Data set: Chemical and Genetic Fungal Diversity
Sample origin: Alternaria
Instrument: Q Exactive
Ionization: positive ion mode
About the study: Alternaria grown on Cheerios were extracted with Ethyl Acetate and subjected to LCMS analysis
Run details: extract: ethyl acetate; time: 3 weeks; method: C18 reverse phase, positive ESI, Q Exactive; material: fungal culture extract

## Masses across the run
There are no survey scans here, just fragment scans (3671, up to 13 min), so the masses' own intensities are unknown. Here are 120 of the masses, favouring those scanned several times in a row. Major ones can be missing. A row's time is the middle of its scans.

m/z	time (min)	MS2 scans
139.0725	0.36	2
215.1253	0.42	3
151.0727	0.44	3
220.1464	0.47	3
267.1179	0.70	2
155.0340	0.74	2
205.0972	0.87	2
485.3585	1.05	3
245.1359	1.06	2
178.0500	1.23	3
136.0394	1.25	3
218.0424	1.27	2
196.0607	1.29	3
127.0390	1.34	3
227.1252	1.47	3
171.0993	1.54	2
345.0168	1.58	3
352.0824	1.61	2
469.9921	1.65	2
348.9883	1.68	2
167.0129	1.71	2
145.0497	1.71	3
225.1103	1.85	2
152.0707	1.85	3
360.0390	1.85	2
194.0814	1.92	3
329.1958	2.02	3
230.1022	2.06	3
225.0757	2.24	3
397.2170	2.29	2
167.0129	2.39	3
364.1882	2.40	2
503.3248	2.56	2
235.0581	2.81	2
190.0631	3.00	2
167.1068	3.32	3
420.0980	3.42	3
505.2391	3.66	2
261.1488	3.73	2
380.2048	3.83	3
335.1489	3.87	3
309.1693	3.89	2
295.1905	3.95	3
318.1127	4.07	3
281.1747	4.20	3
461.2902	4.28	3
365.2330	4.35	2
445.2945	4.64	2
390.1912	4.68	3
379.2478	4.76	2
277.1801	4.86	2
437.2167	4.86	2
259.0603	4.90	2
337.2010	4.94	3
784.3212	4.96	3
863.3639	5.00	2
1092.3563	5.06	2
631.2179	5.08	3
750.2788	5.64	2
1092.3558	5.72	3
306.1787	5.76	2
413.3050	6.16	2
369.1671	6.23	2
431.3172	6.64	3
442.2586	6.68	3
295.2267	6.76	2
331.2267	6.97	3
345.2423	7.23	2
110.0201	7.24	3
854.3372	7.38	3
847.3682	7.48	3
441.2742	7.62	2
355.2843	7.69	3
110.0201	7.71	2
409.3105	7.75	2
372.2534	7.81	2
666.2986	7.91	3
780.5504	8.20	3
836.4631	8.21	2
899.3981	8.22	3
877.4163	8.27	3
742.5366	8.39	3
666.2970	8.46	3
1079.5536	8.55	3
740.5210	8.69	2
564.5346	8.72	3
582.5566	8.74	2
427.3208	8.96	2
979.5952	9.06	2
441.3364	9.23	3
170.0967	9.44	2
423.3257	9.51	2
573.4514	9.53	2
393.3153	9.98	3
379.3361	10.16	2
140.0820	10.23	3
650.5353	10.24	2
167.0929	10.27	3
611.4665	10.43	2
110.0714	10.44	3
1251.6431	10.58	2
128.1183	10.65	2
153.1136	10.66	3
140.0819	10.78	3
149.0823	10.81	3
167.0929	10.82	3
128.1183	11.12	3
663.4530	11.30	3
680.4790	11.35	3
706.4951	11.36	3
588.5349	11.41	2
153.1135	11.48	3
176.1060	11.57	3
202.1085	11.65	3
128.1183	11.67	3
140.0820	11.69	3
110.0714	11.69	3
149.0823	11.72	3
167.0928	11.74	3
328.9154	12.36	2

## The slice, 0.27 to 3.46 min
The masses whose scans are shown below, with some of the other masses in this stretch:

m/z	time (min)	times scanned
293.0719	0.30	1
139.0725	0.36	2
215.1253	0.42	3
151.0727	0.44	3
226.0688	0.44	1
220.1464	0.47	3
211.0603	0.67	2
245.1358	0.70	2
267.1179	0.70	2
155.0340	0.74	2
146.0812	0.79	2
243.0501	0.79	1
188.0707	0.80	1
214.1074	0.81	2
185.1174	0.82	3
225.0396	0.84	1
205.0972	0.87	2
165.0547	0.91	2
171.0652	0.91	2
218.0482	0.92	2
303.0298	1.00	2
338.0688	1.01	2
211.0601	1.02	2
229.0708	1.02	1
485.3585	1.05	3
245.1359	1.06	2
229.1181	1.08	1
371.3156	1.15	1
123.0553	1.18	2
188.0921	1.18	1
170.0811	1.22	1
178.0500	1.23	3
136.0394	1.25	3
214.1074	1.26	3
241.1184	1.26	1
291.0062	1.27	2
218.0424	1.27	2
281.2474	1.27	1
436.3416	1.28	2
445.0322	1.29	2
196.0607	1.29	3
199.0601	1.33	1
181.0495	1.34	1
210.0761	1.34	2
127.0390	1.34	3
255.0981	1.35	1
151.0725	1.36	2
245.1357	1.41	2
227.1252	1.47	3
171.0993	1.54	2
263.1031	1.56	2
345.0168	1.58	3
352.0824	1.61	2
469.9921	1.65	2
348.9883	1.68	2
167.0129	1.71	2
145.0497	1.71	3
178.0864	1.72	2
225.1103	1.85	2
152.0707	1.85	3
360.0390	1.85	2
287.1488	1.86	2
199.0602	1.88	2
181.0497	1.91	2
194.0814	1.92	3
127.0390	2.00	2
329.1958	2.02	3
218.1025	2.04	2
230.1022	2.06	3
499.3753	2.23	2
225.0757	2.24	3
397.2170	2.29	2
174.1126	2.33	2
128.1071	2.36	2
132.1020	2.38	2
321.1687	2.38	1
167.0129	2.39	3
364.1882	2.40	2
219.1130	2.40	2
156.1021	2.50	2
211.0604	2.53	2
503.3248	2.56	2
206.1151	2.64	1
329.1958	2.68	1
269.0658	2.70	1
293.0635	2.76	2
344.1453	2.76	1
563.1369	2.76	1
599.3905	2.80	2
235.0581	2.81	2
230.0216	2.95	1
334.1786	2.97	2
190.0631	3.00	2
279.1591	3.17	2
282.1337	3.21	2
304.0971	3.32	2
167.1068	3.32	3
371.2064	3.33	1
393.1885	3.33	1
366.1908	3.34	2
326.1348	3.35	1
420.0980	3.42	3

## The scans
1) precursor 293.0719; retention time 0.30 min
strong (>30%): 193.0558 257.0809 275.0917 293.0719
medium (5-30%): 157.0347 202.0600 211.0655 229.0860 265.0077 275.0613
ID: Neutral losses: H2O to 275.0613.

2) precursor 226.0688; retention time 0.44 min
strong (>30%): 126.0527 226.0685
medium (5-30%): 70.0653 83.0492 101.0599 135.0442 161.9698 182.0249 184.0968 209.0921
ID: Composition C8H13NNaO5+; not identified further. Another ion of the same compound would help confirm this.
Peak formulas, by exact mass: 70.0653: C4H8N+; 83.0492: C5H7O+; 101.0599: C5H9O2+; 126.0527: C4H9NNaO2+; 135.0442: C8H7O2+; 226.0685: C8H13NNaO5+ precursor

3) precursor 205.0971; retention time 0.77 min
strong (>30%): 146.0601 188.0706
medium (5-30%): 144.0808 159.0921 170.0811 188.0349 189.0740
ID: Level 3: C11H12N2O2 | [M+H]+ | Tryptophan or isomer | NC(Cc1c[nH]c2ccccc12)C(=O)O The spectrum does not separate it from O=C(O)CNCc1c[nH]c2ccccc12. Compound class: Organoheterocyclic compounds > Indoles and derivatives.
Peak formulas, by exact mass: 144.0808: C10H10N+ loss of CH3NO2; 146.0601: C9H8NO+ loss of C2H5NO; 159.0921: C10H11N2+ loss of CH2O2; 188.0706: C11H10NO2+ loss of NH3

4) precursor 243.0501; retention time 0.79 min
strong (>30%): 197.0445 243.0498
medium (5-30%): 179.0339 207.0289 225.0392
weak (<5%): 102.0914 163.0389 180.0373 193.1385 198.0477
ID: C10H11O7+; most likely C10H10O7 as [M+H]+. No structure assigned.
Peak formulas, by exact mass: 163.0389: C9H7O3+ loss of CH4O4; 179.0339: C9H7O4+ loss of CH2O2 + H2O; 197.0445: C9H9O5+ loss of CH2O2; 207.0289: C10H7O5+ loss of 2 H2O; 225.0392: C10H9O6+ loss of H2O; 243.0498: C10H11O7+ precursor

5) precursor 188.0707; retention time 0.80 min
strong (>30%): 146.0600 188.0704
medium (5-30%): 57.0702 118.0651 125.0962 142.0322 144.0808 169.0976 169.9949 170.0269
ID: Elutes with scan 3, and the two masses fit one molecule, C11H12N2O2, as [M+H]+ there and [M+H-NH3]+ here. So this ion is probably C11H10NO2+.
Peak formulas, by exact mass: 118.0651: C8H8N+ loss of C3H2O2; 144.0808: C10H10N+ loss of CO2; 146.0600: C9H8NO+ loss of C2H2O; 188.0704: C11H10NO2+ precursor

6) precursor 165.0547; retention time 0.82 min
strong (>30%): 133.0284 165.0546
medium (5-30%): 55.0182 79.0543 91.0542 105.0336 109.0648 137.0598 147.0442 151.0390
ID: Composition C9H9O3+; not identified further.
Peak formulas, by exact mass: 55.0182: C3H3O+; 79.0543: C6H7+ loss of C3H2O3; 91.0542: C7H7+ loss of C2H2O3; 105.0336: C7H5O+ loss of C2H4O2; 109.0648: C7H9O+ loss of C2O2; 133.0284: C8H5O2+ loss of CH4O; 137.0598: C8H9O2+ loss of CO; 147.0442: C9H7O2+ loss of H2O; 151.0390: C8H7O3+ loss of CH2; 165.0546: C9H9O3+ precursor

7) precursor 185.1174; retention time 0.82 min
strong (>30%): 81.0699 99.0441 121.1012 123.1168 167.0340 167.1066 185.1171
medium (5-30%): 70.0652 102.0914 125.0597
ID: Precursor ion composition C10H17O3+; no structure assigned.
Peak formulas, by exact mass: 81.0699: C6H9+; 99.0441: C5H7O2+ loss of C5H10O; 121.1012: C9H13+ loss of CH2O2 + H2O; 123.1168: C9H15+ loss of CH2O3; 125.0597: C7H9O2+ loss of C3H8O; 167.1066: C10H15O2+ loss of H2O; 185.1171: C10H17O3+ precursor

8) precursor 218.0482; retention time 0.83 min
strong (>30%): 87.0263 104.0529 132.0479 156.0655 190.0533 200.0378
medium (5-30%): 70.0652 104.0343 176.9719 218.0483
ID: Best ion formula, uncertain: C8H12NO4S+.
Peak formulas, by exact mass: 70.0652: C4H8N+; 87.0263: C4H7S+; 104.0343: C3H6NO3+; 104.0529: C4H10NS+; 132.0479: C5H10NOS+ loss of C3H2O3; 156.0655: C7H10NO3+ loss of CH2OS; 190.0533: C7H12NO3S+ loss of CO; 200.0378: C8H10NO3S+ loss of H2O; 218.0483: C8H12NO4S+ precursor

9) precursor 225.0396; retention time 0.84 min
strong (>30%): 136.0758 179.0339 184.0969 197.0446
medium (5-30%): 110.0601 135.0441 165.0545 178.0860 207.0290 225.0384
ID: Elutes with scan 4, and together they fit one molecule, C10H10O7, as [M+H]+ there and [M+H-H2O]+ here. So this ion is probably C10H9O6+.
Chance of each structure for C10H8O6 [M+H]+: 4-hydroxy-6-methoxy-3-oxo-1H-2-benzofuran-1-carboxylic acid, COc1cc(O)c2c(c1)C(C(=O)O)OC2=O 19%; 4,10-dioxatricyclo[6.3.1.02,7]dodecane-3,5,9,11-tetrone, O=C1CC2C3CC(C(=O)OC3=O)C2C(=O)O1 12%; 4,5,6-trihydroxy-7-(hydroxymethyl)isochromen-1-one, O=c1occ(O)c2c(O)c(O)c(CO)cc12 3%; not listed 66%
Peak formulas, by exact mass: 135.0441: C8H7O2+ loss of C2H2O4; 179.0339: C9H7O4+ loss of CH2O2; 197.0446: C9H9O5+ loss of CO; 207.0290: C10H7O5+ loss of H2O; 225.0384: C10H9O6+ precursor

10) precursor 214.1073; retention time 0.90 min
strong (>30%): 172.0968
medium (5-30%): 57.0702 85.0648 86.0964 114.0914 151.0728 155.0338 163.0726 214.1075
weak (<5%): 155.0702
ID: Composition C10H16NO4+; not identified further.
Peak formulas, by exact mass: 57.0702: C4H9+; 85.0648: C5H9O+; 86.0964: C5H12N+; 114.0914: C6H12NO+; 155.0338: C7H7O4+ loss of C3H9N; 155.0702: C8H11O3+ loss of C2H5NO; 172.0968: C8H14NO3+ loss of C2H2O; 214.1075: C10H16NO4+ precursor

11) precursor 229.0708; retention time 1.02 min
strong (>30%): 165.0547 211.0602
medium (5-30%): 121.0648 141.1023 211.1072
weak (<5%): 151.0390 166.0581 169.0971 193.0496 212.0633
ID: C10H13O6+; most likely C10H12O6 as [M+H]+. No structure assigned.
Peak formulas, by exact mass: 121.0648: C8H9O+; 151.0390: C8H7O3+ loss of C2H6O3; 165.0547: C9H9O3+ loss of CH2O2 + H2O; 193.0496: C10H9O4+ loss of 2 H2O; 211.0602: C10H11O5+ loss of H2O

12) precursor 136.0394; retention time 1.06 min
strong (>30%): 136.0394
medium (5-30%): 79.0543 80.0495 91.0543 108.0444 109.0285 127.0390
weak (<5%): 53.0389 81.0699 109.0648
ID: Composition C7H6NO2+; not identified further. Possibly formed in the source.
Peak formulas, by exact mass: 53.0389: C4H5+ loss of C3HNO2; 80.0495: C5H6N+ loss of C2O2; 108.0444: C6H6NO+ loss of CO; 109.0285: C6H5O2+ loss of HCN; 136.0394: C7H6NO2+ precursor

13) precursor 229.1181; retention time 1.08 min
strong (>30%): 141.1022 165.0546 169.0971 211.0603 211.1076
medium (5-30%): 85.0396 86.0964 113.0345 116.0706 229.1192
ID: C10H17N2O4+; most likely C10H16N2O4 as [M+H]+. No structure assigned. Likely class: Carboxylic acids and derivatives.
Chance of each structure for C10H16N2O4 [M+H]+: CC(C)CC1NC(=O)C(CC(=O)O)NC1=O 23%; not listed 77%
Peak formulas, by exact mass: 85.0396: C3H5N2O+; 86.0964: C5H12N+; 113.0345: C4H5N2O2+; 116.0706: C5H10NO2+; 141.1022: C7H13N2O+ loss of C3H4O3; 165.0546: C9H9O3+; 169.0971: C8H13N2O2+ loss of C2H4O2; 211.1076: C10H15N2O3+ loss of H2O; 229.1192: C10H17N2O4+ precursor

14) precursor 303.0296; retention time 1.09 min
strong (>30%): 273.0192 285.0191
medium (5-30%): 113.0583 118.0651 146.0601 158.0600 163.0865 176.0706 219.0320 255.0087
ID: C12H13Cl2N2O3+; most likely C12H12Cl2N2O3 as [M+H]+. No structure assigned.
Peak formulas, by exact mass: 118.0651: C8H8N+; 146.0601: C9H8NO+; 158.0600: C10H8NO+; 163.0865: C9H11N2O+; 176.0706: C10H10NO2+; 219.0320: C11H8ClN2O+; 255.0087: C11H9Cl2N2O+ loss of CH4O2; 273.0192: C11H11Cl2N2O2+ loss of CH2O; 285.0191: C12H11Cl2N2O2+ loss of H2O

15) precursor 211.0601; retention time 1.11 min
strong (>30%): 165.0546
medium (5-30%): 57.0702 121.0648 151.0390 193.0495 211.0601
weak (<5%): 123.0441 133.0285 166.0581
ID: Elutes with scan 11, and together they fit one molecule, C10H12O6, as [M+H]+ there and [M+H-H2O]+ here. The ion is then C10H11O5+.
Peak formulas, by exact mass: 121.0648: C8H9O+ loss of C2H2O4; 123.0441: C7H7O2+ loss of C3H4O3; 133.0285: C8H5O2+ loss of C2H6O3; 151.0390: C8H7O3+ loss of C2H4O2; 165.0546: C9H9O3+ loss of CH2O2; 193.0495: C10H9O4+ loss of H2O; 211.0601: C10H11O5+ precursor

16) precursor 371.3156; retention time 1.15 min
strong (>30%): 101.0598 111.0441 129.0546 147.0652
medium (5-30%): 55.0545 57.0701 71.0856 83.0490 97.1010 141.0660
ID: Tentative: Di(2-ethylhexyl) adipate (C22H42O4, [M+H]+), CCCCC(CC)COC(=O)CCCCC(=O)OCC(CC)CCCC, or a close isomer. (Lipids and lipid-like molecules / Fatty Acyls).
Peak formulas, by exact mass: 55.0545: C4H7+; 57.0701: C4H9+; 71.0856: C5H11+; 83.0490: C5H7O+; 101.0598: C5H9O2+; 111.0441: C6H7O2+; 129.0546: C6H9O3+; 147.0652: C6H11O4+

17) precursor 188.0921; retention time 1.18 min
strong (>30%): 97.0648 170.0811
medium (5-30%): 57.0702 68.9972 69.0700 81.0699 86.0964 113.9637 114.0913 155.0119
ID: Composition C8H14NO4+; not identified further.
Peak formulas, by exact mass: 57.0702: C4H9+; 68.9972: C3HO2+; 69.0700: C5H9+; 81.0699: C6H9+; 86.0964: C5H12N+; 97.0648: C6H9O+ loss of C2H5NO3; 114.0913: C6H12NO+ loss of C2H2O3; 170.0811: C8H12NO3+ loss of H2O

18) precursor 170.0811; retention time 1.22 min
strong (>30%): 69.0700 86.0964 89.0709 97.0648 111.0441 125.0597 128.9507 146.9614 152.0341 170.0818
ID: Composition C8H12NO3+; not identified further.
Peak formulas, by exact mass: 69.0700: C5H9+; 86.0964: C5H12N+ loss of C3O3; 97.0648: C6H9O+ loss of C2H3NO2; 111.0441: C6H7O2+ loss of C2H5NO; 125.0597: C7H9O2+ loss of CH3NO; 170.0818: C8H12NO3+ precursor

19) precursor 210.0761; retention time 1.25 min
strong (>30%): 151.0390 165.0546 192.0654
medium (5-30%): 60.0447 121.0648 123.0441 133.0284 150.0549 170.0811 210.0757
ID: C10H12NO4+; most likely C10H11NO4 as [M+H]+. No structure assigned.
Peak formulas, by exact mass: 60.0447: C2H6NO+; 121.0648: C8H9O+ loss of C2H3NO3; 123.0441: C7H7O2+ loss of C3H5NO2; 133.0284: C8H5O2+ loss of C2H7NO2; 150.0549: C8H8NO2+ loss of C2H4O2; 151.0390: C8H7O3+ loss of C2H5NO; 165.0546: C9H9O3+ loss of CH3NO; 192.0654: C10H10NO3+ loss of H2O; 210.0757: C10H12NO4+ precursor

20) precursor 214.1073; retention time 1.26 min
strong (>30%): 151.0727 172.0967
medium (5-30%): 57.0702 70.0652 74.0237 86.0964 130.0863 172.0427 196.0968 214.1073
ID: Composition C10H16NO4+; not identified further.
Peak formulas, by exact mass: 57.0702: C4H9+; 70.0652: C4H8N+; 74.0237: C2H4NO2+; 86.0964: C5H12N+; 130.0863: C6H12NO2+ loss of C4H4O2; 172.0967: C8H14NO3+ loss of C2H2O; 196.0968: C10H14NO3+ loss of H2O; 214.1073: C10H16NO4+ precursor

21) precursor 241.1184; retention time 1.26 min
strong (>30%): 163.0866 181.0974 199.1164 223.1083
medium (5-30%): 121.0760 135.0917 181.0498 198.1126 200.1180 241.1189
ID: C11H17N2O4+; most likely C11H16N2O4 as [M+H]+. No structure assigned.
Peak formulas, by exact mass: 121.0760: C7H9N2+; 135.0917: C8H11N2+; 163.0866: C9H11N2O+ loss of C2H6O3; 181.0498: C9H9O4+ loss of C2H8N2; 181.0974: C9H13N2O2+ loss of C2H4O2; 198.1126: C10H16NO3+ loss of HNCO; 223.1083: C11H15N2O3+ loss of H2O; 241.1189: C11H17N2O4+ precursor

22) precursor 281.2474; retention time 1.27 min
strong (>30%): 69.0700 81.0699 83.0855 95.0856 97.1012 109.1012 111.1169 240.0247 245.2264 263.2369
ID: Composition C18H33O2+; not identified further. Likely class: Fatty Acyls.
Peak formulas, by exact mass: 69.0700: C5H9+; 81.0699: C6H9+; 83.0855: C6H11+; 95.0856: C7H11+; 97.1012: C7H13+; 109.1012: C8H13+; 111.1169: C8H15+; 245.2264: C18H29+ loss of 2 H2O; 263.2369: C18H31O+ loss of H2O

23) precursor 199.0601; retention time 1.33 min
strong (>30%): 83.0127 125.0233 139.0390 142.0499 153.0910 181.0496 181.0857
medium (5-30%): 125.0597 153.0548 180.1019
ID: C9H11O5+; most likely C9H10O5 as [M+H]+. No structure assigned.
Peak formulas, by exact mass: 83.0127: C4H3O2+; 125.0233: C6H5O3+ loss of C3H6O2; 125.0597: C7H9O2+ loss of C2H2O3; 139.0390: C7H7O3+ loss of C2H4O2; 153.0548: C8H9O3+ loss of CH2O2; 181.0496: C9H9O4+ loss of H2O

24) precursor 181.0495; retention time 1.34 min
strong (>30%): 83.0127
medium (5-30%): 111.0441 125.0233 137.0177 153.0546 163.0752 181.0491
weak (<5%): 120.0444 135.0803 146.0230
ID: Elutes with scan 23, and together they fit one molecule, C9H10O5, as [M+H]+ there and [M+H-H2O]+ here. That would make the ion C9H9O4+.
Peak formulas, by exact mass: 83.0127: C4H3O2+ loss of C5H6O2; 111.0441: C6H7O2+ loss of C3H2O2; 125.0233: C6H5O3+ loss of C3H4O; 153.0546: C8H9O3+ loss of CO; 181.0491: C9H9O4+ precursor

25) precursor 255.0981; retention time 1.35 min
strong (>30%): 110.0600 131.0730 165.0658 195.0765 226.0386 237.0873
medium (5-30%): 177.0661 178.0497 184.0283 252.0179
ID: Composition C11H15N2O5+; not identified further. Likely class: Benzene and substituted derivatives.
Peak formulas, by exact mass: 110.0600: C6H8NO+; 131.0730: C9H9N+•; 165.0658: C8H9N2O2+ loss of C3H6O3; 177.0661: C9H9N2O2+ loss of C2H6O3; 178.0497: C9H8NO3+ loss of C2H7NO2; 195.0765: C9H11N2O3+ loss of C2H4O2; 237.0873: C11H13N2O4+ loss of H2O

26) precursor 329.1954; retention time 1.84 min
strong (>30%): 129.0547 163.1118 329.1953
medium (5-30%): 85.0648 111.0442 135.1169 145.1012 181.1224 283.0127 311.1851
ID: Composition C17H29O6+; not identified further.
Peak formulas, by exact mass: 85.0648: C5H9O+; 111.0442: C6H7O2+; 129.0547: C6H9O3+; 135.1169: C10H15+; 145.1012: C11H13+; 163.1118: C11H15O+; 181.1224: C11H17O2+; 311.1851: C17H27O5+ loss of H2O; 329.1953: C17H29O6+ precursor

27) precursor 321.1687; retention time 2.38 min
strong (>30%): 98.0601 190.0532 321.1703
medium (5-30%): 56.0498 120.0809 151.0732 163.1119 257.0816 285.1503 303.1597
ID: Small ions: 163.1119 C11H15O+, 120.0809 C8H10N+, 98.0601 C5H8NO+, 56.0498 C3H6N+. Possible markers: 120.0809 (phenylalanine immonium).

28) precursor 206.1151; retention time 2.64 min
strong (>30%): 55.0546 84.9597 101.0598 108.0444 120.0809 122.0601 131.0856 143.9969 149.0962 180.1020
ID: Composition C10H17NNaO2+; not identified further. Another ion of the same compound would help confirm this.
Peak formulas, by exact mass: 55.0546: C4H7+; 101.0598: C5H9O2+; 108.0444: C6H6NO+; 120.0809: C8H10N+; 122.0601: C7H8NO+; 131.0856: C10H11+; 149.0962: C10H13O+

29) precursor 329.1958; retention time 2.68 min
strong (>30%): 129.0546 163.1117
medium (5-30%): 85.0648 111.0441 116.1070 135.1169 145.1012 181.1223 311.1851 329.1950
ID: Composition C17H29O6+; not identified further.
Peak formulas, by exact mass: 85.0648: C5H9O+; 111.0441: C6H7O2+; 129.0546: C6H9O3+; 135.1169: C10H15+; 145.1012: C11H13+; 163.1117: C11H15O+; 181.1223: C11H17O2+; 311.1851: C17H27O5+ loss of H2O; 329.1950: C17H29O6+ precursor

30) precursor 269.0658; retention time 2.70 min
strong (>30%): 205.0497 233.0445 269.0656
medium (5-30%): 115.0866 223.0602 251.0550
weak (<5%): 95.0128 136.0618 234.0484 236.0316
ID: C12H13O7+; most likely C12H12O7 as [M+H]+. No structure assigned.
Peak formulas, by exact mass: 95.0128: C5H3O2+; 205.0497: C11H9O4+ loss of CH2O2 + H2O; 223.0602: C11H11O5+ loss of CH2O2; 233.0445: C12H9O5+ loss of 2 H2O; 251.0550: C12H11O6+ loss of H2O; 269.0656: C12H13O7+ precursor

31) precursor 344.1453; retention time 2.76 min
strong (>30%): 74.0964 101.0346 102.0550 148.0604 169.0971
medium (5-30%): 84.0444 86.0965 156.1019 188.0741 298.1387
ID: C14H22N3O7+; most likely C14H21N3O7 as [M+H]+. No structure assigned. Likely class: Carboxylic acids and derivatives.
Peak formulas, by exact mass: 74.0964: C4H12N+; 84.0444: C4H6NO+; 86.0965: C5H12N+; 101.0346: C3H5N2O2+; 102.0550: C4H8NO2+; 148.0604: C5H10NO4+; 156.1019: C8H14NO2+; 169.0971: C8H13N2O2+

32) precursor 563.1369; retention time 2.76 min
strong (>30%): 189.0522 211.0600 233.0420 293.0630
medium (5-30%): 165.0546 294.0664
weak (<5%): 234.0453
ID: Composition C24H28NaO14+; not identified further.
Peak formulas, by exact mass: 165.0546: C9H9O3+; 189.0522: C9H10NaO3+; 211.0600: C10H11O5+; 233.0420: C10H10NaO5+; 293.0630: C12H14NaO7+

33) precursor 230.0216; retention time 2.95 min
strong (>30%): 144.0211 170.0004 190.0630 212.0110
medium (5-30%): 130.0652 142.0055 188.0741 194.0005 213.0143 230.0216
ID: C9H9ClNO4+; most likely C9H8ClNO4 as [M+H]+. No structure assigned.
Chance of each structure for C9H8ClNO4 [M+H]+: 3-(5-chloro-2-hydroxyanilino)-3-oxopropanoic acid, O=C(O)CC(=O)Nc1cc(Cl)ccc1O 16%; not listed 84%
Peak formulas, by exact mass: 142.0055: C6H5ClNO+ loss of C3H4O3; 144.0211: C6H7ClNO+ loss of C3H2O3; 170.0004: C7H5ClNO2+ loss of C2H4O2; 194.0005: C9H5ClNO2+ loss of 2 H2O; 212.0110: C9H7ClNO3+ loss of H2O; 230.0216: C9H9ClNO4+ precursor

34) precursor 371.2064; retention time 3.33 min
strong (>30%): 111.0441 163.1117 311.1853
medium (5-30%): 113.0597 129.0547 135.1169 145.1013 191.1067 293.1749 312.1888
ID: Composition C19H31O7+; not identified further.
Peak formulas, by exact mass: 111.0441: C6H7O2+; 113.0597: C6H9O2+; 129.0547: C6H9O3+; 135.1169: C10H15+; 145.1013: C11H13+; 163.1117: C11H15O+; 191.1067: C12H15O2+; 293.1749: C17H25O4+ loss of C2H6O3; 311.1853: C17H27O5+ loss of C2H4O2

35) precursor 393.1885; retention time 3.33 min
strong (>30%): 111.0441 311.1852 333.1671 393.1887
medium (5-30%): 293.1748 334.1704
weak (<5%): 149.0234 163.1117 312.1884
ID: C19H30NaO7+; most likely C19H30O7 as [M+Na]+. No structure assigned.
Peak formulas, by exact mass: 111.0441: C6H7O2+; 149.0234: C8H5O3+; 163.1117: C11H15O+; 293.1748: C17H25O4+; 311.1852: C17H27O5+ loss of C2H3NaO2; 333.1671: C17H26NaO5+ loss of C2H4O2; 393.1887: C19H30NaO7+ precursor

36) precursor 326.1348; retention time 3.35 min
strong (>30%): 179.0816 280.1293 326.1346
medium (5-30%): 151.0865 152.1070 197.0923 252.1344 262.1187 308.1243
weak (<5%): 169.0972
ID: C14H20N3O6+; most likely C14H19N3O6 as [M+H]+. No structure assigned. Likely class: Carboxylic acids and derivatives.
Peak formulas, by exact mass: 151.0865: C8H11N2O+; 152.1070: C9H14NO+; 169.0972: C8H13N2O2+; 179.0816: C9H11N2O2+; 197.0923: C9H13N2O3+; 252.1344: C12H18N3O3+ loss of C2H2O3; 262.1187: C13H16N3O3+ loss of CH2O2 + H2O; 280.1293: C13H18N3O4+ loss of CH2O2; 308.1243: C14H18N3O5+ loss of H2O; 326.1346: C14H20N3O6+ precursor

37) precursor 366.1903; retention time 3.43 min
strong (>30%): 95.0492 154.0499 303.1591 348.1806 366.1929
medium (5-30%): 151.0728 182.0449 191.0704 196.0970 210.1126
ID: Likely calcium adduct ion: CaC13H32N3O6+.

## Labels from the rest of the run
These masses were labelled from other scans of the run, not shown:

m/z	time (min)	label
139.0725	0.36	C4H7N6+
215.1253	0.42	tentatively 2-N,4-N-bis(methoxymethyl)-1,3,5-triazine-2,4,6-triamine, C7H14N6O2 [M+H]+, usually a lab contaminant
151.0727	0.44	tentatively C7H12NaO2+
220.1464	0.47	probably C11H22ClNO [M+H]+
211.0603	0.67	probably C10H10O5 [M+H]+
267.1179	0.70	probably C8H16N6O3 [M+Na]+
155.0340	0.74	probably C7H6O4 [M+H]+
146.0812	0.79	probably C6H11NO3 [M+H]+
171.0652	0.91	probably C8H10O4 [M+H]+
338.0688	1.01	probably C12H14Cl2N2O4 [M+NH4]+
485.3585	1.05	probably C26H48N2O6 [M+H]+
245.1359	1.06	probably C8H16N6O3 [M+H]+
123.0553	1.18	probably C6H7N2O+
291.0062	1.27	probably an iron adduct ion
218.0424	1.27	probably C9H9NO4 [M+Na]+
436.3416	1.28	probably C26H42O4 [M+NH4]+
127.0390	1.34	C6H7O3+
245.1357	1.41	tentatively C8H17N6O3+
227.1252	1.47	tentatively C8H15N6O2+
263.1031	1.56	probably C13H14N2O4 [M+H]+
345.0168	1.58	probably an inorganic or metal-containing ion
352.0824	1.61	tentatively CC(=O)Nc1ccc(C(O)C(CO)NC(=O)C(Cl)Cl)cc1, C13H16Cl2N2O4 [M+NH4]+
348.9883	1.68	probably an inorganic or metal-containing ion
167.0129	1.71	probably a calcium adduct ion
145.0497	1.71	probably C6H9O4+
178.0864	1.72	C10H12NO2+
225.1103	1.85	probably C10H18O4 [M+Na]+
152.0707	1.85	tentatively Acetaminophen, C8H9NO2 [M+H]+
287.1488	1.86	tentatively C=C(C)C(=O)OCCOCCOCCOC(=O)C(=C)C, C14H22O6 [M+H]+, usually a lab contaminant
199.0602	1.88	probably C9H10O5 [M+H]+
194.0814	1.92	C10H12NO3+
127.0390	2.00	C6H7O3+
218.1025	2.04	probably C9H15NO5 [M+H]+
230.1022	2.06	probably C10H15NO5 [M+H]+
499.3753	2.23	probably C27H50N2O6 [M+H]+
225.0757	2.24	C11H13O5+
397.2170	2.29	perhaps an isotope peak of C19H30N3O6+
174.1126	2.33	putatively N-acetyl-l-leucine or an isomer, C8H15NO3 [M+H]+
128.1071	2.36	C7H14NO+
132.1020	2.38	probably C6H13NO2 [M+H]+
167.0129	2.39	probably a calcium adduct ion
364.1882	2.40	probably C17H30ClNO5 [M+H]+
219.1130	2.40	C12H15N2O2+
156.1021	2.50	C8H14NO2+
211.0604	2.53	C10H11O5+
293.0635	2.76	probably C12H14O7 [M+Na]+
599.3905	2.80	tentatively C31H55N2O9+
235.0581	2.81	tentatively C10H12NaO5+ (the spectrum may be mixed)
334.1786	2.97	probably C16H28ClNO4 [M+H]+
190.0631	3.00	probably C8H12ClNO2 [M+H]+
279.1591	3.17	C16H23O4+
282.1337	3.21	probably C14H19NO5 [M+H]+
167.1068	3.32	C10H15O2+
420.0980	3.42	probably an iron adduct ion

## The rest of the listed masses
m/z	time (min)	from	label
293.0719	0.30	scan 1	no label
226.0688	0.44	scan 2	probably C8H13NNaO5+
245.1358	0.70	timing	probably [M+H]+ of the molecule that gives 267.1179 (C8H16N6O3)
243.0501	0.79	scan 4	probably C10H10O7 [M+H]+
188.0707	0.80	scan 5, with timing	probably [M+H-NH3]+ of the molecule that gives 205.0972 (tentatively Tryptophan or an isomer)
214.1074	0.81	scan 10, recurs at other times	C10H16NO4+ (perhaps background, or a peak's tail)
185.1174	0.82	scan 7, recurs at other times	C10H17O3+ (perhaps background, or a peak's tail)
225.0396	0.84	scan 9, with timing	probably [M+H-H2O]+ of the molecule that gives 243.0501 (C10H10O7)
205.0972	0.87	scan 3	tentatively Tryptophan or an isomer, C11H12N2O2 [M+H]+
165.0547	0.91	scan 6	C9H9O3+
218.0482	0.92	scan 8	tentatively C8H12NO4S+
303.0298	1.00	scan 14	probably C12H12Cl2N2O3 [M+H]+
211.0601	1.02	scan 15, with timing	probably [M+H-H2O]+ of the molecule that gives 229.0708 (C10H12O6)
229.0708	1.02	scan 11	probably C10H12O6 [M+H]+
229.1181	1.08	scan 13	probably C10H16N2O4 [M+H]+
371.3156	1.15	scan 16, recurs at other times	tentatively Di(2-ethylhexyl) adipate or an isomer, C22H42O4 [M+H]+, usually a lab contaminant (perhaps background, or a peak's tail)
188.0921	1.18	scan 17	C8H14NO4+
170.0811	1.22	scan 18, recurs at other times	C8H12NO3+ (perhaps background, or a peak's tail)
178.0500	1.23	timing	probably [M+H-H2O]+ of the molecule that gives 218.0424 (C9H9NO4)
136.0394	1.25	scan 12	C7H6NO2+
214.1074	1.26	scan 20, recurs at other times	C10H16NO4+ (perhaps background, or a peak's tail)
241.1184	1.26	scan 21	probably C11H16N2O4 [M+H]+
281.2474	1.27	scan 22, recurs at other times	C18H33O2+ (perhaps background, or a peak's tail)
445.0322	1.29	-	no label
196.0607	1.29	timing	probably [M+H]+ of the molecule that gives 218.0424 (C9H9NO4)
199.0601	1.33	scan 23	probably C9H10O5 [M+H]+
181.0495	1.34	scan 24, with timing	probably [M+H-H2O]+ of the molecule that gives 199.0601 (C9H10O5)
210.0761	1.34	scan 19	probably C10H11NO4 [M+H]+
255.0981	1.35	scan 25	C11H15N2O5+
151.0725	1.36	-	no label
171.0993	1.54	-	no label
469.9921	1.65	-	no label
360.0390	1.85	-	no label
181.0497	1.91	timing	probably [M+H-H2O]+ of the molecule that gives 199.0602 (C9H10O5)
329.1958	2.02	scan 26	C17H29O6+
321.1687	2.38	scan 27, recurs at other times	no label (perhaps background, or a peak's tail)
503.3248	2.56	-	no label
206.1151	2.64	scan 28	probably C10H17NNaO2+
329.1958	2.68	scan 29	C17H29O6+
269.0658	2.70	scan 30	probably C12H12O7 [M+H]+
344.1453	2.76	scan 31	probably C14H21N3O7 [M+H]+
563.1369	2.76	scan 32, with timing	probably [2M+Na]+ of the molecule that gives 293.0635 (C12H14O7)
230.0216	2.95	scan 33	probably C9H8ClNO4 [M+H]+
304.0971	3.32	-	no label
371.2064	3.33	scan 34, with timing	probably [M+H]+ of the molecule that gives 393.1885 (C19H30O7)
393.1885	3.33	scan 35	probably C19H30O7 [M+Na]+
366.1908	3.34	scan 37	probably a calcium adduct ion
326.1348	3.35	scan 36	probably C14H19N3O6 [M+H]+

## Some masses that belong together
- At 0.70 min, 2 masses probably come from one molecule, C8H16N6O3: 267.1179 [M+Na]+ and 245.1358 [M+H]+.
- At 0.79 min, 2 masses probably come from one molecule, C10H10O7: 243.0501 [M+H]+ and 225.0396 [M+H-H2O]+.
- At 0.87 min, 2 masses probably come from one molecule, tentatively Tryptophan or an isomer (C11H12N2O2): 205.0972 [M+H]+ and 188.0707 [M+H-NH3]+.
- At 1.02 min, 2 masses probably come from one molecule, C10H12O6: 229.0708 [M+H]+ and 211.0601 [M+H-H2O]+.
- At 1.27 min, 3 masses probably come from one molecule, C9H9NO4: 218.0424 [M+Na]+, 196.0607 [M+H]+ and 178.0500 [M+H-H2O]+.
- At 1.33 min, 2 masses probably come from one molecule, C9H10O5: 199.0601 [M+H]+ and 181.0495 [M+H-H2O]+.
- At 1.88 min, 2 masses probably come from one molecule, C9H10O5: 199.0602 [M+H]+ and 181.0497 [M+H-H2O]+.
- At 2.76 min, 2 masses probably come from one molecule, C12H14O7: 293.0635 [M+Na]+ and 563.1369 [2M+Na]+.
- At 3.33 min, 2 masses probably come from one molecule, C19H30O7: 393.1885 [M+Na]+ and 371.2064 [M+H]+.